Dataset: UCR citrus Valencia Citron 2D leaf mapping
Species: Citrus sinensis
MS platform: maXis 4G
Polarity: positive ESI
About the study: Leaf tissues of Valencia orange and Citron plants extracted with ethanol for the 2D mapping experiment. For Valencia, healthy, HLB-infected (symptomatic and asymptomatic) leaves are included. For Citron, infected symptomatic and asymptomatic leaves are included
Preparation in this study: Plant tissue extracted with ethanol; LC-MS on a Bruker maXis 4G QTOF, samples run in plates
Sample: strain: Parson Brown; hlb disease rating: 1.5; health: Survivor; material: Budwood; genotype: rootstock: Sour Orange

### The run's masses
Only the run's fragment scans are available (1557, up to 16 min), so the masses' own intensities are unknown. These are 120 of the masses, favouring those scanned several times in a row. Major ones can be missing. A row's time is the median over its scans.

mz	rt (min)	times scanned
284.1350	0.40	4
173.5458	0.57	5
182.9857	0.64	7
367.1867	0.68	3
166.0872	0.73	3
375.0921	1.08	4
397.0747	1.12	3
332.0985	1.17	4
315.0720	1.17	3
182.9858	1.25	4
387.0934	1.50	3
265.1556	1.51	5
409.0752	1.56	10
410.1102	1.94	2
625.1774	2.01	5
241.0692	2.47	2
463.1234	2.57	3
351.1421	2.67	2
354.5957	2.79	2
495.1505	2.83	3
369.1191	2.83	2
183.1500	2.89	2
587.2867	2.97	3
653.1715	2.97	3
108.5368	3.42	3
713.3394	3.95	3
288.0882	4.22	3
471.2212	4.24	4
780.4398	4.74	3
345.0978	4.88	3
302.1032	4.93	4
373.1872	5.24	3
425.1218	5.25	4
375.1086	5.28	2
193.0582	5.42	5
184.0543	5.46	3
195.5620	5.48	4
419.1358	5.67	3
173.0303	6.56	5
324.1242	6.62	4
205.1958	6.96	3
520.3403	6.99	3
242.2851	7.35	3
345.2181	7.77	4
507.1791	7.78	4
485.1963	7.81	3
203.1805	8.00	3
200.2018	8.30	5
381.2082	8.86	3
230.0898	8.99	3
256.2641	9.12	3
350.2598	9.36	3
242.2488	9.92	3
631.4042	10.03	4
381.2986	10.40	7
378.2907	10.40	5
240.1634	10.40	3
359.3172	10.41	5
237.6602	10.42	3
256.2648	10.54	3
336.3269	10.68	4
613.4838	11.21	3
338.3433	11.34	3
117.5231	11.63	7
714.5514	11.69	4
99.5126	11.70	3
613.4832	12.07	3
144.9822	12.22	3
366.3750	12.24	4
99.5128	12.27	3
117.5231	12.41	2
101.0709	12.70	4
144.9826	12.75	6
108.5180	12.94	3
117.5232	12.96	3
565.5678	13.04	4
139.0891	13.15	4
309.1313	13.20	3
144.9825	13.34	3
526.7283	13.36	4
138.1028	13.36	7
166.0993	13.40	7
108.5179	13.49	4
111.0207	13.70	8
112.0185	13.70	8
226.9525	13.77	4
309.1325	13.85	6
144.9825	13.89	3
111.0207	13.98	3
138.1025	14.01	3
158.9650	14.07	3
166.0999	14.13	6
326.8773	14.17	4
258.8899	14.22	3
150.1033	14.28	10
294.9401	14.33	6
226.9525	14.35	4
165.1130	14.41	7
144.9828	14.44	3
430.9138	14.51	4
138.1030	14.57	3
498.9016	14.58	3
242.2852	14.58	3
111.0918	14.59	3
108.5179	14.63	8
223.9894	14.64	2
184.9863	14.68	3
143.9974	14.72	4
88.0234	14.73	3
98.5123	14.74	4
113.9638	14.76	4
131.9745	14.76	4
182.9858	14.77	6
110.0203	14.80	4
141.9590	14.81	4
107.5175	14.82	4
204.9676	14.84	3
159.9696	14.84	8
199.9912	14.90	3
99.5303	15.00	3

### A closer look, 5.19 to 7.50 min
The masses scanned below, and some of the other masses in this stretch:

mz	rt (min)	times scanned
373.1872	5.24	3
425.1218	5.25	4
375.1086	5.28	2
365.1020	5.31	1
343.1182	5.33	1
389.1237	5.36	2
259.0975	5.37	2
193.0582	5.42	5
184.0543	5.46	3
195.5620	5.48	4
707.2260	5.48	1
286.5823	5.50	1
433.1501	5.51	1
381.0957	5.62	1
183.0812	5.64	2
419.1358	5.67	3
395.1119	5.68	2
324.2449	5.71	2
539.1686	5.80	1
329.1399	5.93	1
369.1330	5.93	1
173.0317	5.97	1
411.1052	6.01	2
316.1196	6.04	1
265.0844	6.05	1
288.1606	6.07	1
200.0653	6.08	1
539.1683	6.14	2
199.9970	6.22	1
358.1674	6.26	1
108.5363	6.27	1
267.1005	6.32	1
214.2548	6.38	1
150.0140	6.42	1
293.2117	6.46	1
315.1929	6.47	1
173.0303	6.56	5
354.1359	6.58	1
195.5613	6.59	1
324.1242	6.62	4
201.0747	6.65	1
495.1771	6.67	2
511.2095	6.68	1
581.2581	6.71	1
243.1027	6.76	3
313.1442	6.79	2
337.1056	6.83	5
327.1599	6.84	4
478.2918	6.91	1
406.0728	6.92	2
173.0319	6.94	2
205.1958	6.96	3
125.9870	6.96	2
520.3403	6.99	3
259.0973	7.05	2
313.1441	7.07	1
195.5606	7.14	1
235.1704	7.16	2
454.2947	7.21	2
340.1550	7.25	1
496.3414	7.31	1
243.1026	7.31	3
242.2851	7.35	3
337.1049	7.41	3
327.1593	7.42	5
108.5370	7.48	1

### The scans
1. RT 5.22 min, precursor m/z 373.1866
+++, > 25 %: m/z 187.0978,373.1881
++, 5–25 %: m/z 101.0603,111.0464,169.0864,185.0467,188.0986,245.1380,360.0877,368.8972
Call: Composition C18H29O8+; not identified further. A better scan would help confirm this.

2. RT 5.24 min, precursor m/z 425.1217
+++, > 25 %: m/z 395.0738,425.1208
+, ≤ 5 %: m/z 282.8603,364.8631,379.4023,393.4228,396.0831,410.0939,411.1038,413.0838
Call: Ion C21H22NaO8+, likely [M+Na]+ of C21H22O8; structure open. A better scan would help confirm this. (p = 0.84).
Peaks: 425.1208 precursor | 411.1038 C20H20NaO8+ (loss of CH2) | 395.0738 C19H16NaO8+ (loss of C2H6)

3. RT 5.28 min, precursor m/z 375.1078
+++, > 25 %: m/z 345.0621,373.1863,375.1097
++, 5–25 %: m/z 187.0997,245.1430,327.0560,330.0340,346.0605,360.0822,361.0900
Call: Composition C19H19O8+; not identified further. A better scan would help confirm this.

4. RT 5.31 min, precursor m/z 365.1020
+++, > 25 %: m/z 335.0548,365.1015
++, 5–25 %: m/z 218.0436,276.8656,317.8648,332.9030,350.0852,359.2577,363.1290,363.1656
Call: Composition C19H18NaO6+; not identified further. A better scan would help confirm this.

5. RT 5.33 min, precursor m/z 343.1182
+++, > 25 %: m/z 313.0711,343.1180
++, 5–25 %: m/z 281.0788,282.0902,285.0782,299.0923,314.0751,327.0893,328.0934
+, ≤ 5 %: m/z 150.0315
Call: Tentative: Scutellarein tetramethyl ether (C19H18O6, [M+H]+), COc1ccc(-c2cc(=O)c3c(OC)c(OC)c(OC)cc3o2)cc1, or a close isomer. Ambiguous: zapotin (COc1cccc(OC)c1-c1cc(=O)c2c(OC)c(OC)ccc2o1) fits too. (Phenylpropanoids and polyketides / Flavonoids).
Peaks: 343.1180 precursor | 313.0711 C17H13O6+ (loss of C2H6) | 299.0923 C17H15O5+ (loss of C2H4O) | 281.0788 C17H13O4+ (loss of C2H6O2)

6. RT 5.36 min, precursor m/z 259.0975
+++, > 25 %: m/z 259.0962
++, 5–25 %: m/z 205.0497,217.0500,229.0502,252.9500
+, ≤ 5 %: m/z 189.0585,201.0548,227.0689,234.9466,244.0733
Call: Ion C15H15O4+, likely [M+H]+ of C15H14O4; structure open. A better scan would help confirm this. (p = 0.70).
Peaks: 259.0962 precursor | 229.0502 C13H9O4+ (loss of C2H6) | 227.0689 C14H11O3+ (loss of CH4O) | 217.0500 C12H9O4+ (loss of C3H6) | 205.0497 C11H9O4+ (loss of C4H6) | 201.0548 C12H9O3+ (loss of C3H6O)

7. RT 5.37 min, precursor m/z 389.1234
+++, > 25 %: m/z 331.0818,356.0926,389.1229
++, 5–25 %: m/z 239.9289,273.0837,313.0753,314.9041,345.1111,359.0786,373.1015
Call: [M+H]+ of C20H20O8; probably Artemetin, COc1ccc(-c2oc3cc(OC)c(OC)c(O)c3c(=O)c2OC)cc1OC or a near isomer.

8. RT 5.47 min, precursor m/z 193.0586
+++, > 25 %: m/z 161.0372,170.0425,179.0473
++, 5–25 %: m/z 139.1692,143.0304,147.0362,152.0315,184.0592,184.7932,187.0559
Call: Reads as calcium adduct ion (CaC6H17O2S+). (p = 0.60)

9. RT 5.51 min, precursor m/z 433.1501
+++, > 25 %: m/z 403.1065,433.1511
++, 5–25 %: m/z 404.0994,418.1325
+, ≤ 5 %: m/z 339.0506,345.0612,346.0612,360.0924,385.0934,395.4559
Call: Ion C22H25O9+, likely [M+H]+ of C22H24O9; structure open.

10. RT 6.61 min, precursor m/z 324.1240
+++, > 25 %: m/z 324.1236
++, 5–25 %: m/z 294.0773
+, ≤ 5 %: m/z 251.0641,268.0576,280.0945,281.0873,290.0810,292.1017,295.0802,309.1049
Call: Composition C19H18NO4+; not identified further. A better scan would help confirm this. (p = 0.97).
Peaks: 324.1236 precursor | 294.0773 C17H12NO4+ (loss of C2H6) | 290.0810 C18H12NO3+ | 280.0945 C17H14NO3+ (loss of C2H4O)

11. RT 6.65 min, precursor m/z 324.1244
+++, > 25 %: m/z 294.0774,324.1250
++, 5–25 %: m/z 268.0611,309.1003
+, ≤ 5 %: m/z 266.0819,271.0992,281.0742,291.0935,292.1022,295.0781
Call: Best ion formula, uncertain: C19H18NO4+. (p = 0.69).
Peaks: 324.1250 precursor | 294.0774 C17H12NO4+ (loss of C2H6) | 268.0611 C15H10NO4+ (loss of C4H8) | 266.0819 C16H12NO3+ (loss of C3H6O)

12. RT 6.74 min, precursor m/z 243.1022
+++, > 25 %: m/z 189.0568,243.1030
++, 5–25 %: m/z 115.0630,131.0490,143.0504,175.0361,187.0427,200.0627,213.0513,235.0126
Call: Composition C15H15O3+; not identified further. Much of the strong signal is not assigned to this ion.

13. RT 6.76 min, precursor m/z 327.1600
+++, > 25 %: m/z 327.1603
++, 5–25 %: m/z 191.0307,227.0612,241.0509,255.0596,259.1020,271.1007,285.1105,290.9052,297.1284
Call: Best ion formula, uncertain: C20H23O4+. A better scan would help confirm this.

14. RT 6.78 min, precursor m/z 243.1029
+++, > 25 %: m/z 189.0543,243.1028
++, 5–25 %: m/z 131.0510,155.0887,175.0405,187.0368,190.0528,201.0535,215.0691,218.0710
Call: Best ion formula, uncertain: C15H15O3+.

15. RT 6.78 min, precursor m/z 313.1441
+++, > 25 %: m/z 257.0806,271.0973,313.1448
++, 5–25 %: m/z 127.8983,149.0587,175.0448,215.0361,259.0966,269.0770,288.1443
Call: Ion C19H21O4+, likely [M+H]+ of C19H20O4; structure open.

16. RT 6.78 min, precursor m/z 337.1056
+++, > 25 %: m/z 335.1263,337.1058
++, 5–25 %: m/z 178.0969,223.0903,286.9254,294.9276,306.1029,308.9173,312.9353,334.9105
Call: Best ion formula, uncertain: C20H17O5+. A better scan would help confirm this.

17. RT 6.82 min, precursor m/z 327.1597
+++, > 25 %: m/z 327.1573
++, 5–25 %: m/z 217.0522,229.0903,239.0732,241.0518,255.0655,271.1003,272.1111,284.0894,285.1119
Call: Best ion formula, uncertain: C20H23O4+. A better scan would help confirm this.

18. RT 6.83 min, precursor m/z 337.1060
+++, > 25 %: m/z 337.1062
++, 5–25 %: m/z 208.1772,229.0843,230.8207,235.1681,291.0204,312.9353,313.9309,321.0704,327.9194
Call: Best ion formula, uncertain: C20H17O5+. A better scan would help confirm this.

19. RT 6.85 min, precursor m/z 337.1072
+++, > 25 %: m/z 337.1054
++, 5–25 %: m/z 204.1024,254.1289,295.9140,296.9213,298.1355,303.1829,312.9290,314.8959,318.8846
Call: Best ion formula, uncertain: C20H17O5+. A better scan would help confirm this.

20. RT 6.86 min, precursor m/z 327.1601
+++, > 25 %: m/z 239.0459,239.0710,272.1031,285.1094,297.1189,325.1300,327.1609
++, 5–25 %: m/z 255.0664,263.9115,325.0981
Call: Best ion formula, uncertain: C20H23O4+. A better scan would help confirm this. Much of the strong signal is not assigned to this ion.

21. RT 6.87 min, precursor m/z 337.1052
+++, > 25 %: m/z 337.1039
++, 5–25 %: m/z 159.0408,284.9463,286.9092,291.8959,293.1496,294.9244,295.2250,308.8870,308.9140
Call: Best ion formula, uncertain: C20H17O5+. A better scan would help confirm this.

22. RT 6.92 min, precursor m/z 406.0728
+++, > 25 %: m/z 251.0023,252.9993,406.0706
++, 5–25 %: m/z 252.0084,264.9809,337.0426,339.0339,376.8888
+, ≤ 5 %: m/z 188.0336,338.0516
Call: [M+H]+ of C19H17Cl2N3O3; best candidate, uncertain: Difenoconazole, CC1COC(Cn2cncn2)(c2ccc(Oc3ccc(Cl)cc3)cc2Cl)O1. (p = 0.61). Class: Benzene and substituted derivatives.
Ranked candidates for C19H17Cl2N3O3 [M+H]+: Difenoconazole, CC1COC(Cn2cncn2)(c2ccc(Oc3ccc(Cl)cc3)cc2Cl)O1, p=0.61 | CC1COC(Cn2cncn2)(c2ccc(Cl)cc2Oc2ccc(Cl)cc2)O1, p=0.03 | something else, p=0.36
Peaks: 406.0706 precursor | 264.9809 C13H7Cl2O2+ (loss of C6H11N3O) | 251.0023 C13H9Cl2O+ (loss of C6H9N3O2)

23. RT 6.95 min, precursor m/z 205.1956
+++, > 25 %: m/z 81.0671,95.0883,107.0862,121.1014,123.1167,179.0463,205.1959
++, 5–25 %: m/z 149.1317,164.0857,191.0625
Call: Composition C15H25+; not identified further. Much of the strong signal is not assigned to this ion.

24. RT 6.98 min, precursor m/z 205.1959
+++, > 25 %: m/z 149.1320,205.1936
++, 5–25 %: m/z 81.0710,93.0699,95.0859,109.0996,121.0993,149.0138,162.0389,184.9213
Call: Composition C15H25+; not identified further.

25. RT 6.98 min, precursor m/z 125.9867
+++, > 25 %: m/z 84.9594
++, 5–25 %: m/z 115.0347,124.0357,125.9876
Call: Reads as calcium adduct ion (CaC3H4NO2+). A better scan would help confirm this. (p = 0.88)

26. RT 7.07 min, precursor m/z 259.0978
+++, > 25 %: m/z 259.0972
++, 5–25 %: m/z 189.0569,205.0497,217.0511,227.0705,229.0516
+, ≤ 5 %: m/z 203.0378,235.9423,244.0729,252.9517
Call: Composition C15H15O4+; not identified further. A better scan would help confirm this.

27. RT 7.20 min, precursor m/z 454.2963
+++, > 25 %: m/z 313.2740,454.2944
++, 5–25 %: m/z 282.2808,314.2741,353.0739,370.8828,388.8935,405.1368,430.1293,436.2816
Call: Composition C21H45NO7P+; not identified further. A better scan would help confirm this.

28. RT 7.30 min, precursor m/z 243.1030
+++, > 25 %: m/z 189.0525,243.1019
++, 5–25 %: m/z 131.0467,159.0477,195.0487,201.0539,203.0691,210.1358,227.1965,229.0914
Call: Best ion formula, uncertain: C15H15O3+.

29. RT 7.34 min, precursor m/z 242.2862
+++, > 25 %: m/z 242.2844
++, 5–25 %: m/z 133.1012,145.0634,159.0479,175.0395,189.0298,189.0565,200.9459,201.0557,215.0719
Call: Best ion formula, uncertain: C16H36N+. A better scan would help confirm this.

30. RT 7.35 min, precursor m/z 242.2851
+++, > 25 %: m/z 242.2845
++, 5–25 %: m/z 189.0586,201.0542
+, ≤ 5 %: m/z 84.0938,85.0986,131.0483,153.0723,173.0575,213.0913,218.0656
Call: Composition C16H36N+; not identified further. A better scan would help confirm this.

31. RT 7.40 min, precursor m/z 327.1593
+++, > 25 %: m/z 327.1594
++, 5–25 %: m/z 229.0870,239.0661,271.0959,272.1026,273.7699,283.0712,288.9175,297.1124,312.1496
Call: Ion C20H23O4+, likely [M+H]+ of C20H22O4; structure open.

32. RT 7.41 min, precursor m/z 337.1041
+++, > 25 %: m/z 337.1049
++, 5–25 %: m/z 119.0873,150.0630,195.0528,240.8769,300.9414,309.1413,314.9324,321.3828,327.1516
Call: Best ion formula, uncertain: C18H18NaO5+. Another ion of the same compound would help confirm this.

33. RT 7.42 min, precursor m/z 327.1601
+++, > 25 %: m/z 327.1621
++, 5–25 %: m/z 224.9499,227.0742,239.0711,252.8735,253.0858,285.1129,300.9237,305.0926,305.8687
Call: Best ion formula, uncertain: C20H23O4+. A better scan would help confirm this.

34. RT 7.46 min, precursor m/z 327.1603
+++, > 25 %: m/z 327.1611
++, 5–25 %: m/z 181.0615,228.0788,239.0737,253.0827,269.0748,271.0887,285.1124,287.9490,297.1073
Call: Best ion formula, uncertain: C20H23O4+. A better scan would help confirm this.

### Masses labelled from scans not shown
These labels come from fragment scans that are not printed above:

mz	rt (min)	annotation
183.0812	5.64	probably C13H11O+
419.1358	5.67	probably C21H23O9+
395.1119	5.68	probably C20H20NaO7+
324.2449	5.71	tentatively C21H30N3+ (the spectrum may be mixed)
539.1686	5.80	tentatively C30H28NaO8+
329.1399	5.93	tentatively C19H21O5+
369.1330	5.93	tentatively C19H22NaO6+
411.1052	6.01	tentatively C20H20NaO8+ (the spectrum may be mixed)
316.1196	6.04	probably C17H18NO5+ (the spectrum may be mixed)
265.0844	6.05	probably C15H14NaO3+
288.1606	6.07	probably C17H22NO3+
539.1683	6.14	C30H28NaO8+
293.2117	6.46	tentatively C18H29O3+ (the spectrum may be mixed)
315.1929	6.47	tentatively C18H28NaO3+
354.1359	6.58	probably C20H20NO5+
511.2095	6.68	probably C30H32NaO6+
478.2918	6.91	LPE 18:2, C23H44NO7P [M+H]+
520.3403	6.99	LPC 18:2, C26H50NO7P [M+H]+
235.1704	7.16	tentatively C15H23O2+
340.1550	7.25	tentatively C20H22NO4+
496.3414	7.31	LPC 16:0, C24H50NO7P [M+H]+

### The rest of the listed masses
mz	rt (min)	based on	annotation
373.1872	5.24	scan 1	probably C18H29O8+
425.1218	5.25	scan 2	probably C21H22O8 [M+Na]+
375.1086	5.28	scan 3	probably C19H19O8+
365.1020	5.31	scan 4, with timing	probably [M+Na]+ of the molecule that gives 343.1182 (tentatively Scutellarein tetramethyl ether or an isomer)
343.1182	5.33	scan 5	tentatively Scutellarein tetramethyl ether or an isomer, C19H18O6 [M+H]+
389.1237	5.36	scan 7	likely Artemetin or an isomer, C20H20O8 [M+H]+
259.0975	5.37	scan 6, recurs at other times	probably C15H14O4 [M+H]+ (perhaps background, or a peak's tail)
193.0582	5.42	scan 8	probably a calcium adduct ion
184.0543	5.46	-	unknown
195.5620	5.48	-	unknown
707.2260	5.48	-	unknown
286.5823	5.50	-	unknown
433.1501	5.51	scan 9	probably C22H24O9 [M+H]+
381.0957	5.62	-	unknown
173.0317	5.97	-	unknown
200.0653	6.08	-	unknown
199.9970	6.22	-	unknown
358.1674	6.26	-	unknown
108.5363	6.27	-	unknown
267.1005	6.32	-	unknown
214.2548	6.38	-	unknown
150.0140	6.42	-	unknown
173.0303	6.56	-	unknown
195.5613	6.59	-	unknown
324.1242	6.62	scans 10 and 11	probably C19H18NO4+
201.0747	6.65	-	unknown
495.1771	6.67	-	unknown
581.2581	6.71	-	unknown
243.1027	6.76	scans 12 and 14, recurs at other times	probably C15H15O3+ (the spectrum may be mixed) (perhaps background, or a peak's tail)
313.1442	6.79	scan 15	probably C19H20O4 [M+H]+
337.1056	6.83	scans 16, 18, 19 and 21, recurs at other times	tentatively C20H17O5+ (perhaps background, or a peak's tail)
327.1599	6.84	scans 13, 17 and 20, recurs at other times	tentatively C20H23O4+ (perhaps background, or a peak's tail)
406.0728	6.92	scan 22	tentatively Difenoconazole, C19H17Cl2N3O3 [M+H]+
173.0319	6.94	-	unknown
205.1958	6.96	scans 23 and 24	probably C15H25+ (the spectrum may be mixed)
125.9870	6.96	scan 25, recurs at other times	probably a calcium adduct ion (perhaps background, or a peak's tail)
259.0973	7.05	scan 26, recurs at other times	probably C15H15O4+ (perhaps background, or a peak's tail)
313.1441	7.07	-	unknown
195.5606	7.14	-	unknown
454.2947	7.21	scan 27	probably C21H45NO7P+
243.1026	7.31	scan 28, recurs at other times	tentatively C15H15O3+ (perhaps background, or a peak's tail)
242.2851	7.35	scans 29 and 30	tentatively C16H36N+
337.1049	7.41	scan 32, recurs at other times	tentatively C18H18NaO5+ (perhaps background, or a peak's tail)
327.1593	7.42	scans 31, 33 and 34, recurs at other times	probably C20H22O4 [M+H]+ (perhaps background, or a peak's tail)
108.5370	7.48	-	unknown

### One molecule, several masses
- At 5.33 min, 2 masses probably come from one molecule, tentatively Scutellarein tetramethyl ether or an isomer (C19H18O6): 343.1182 [M+H]+ and 365.1020 [M+Na]+.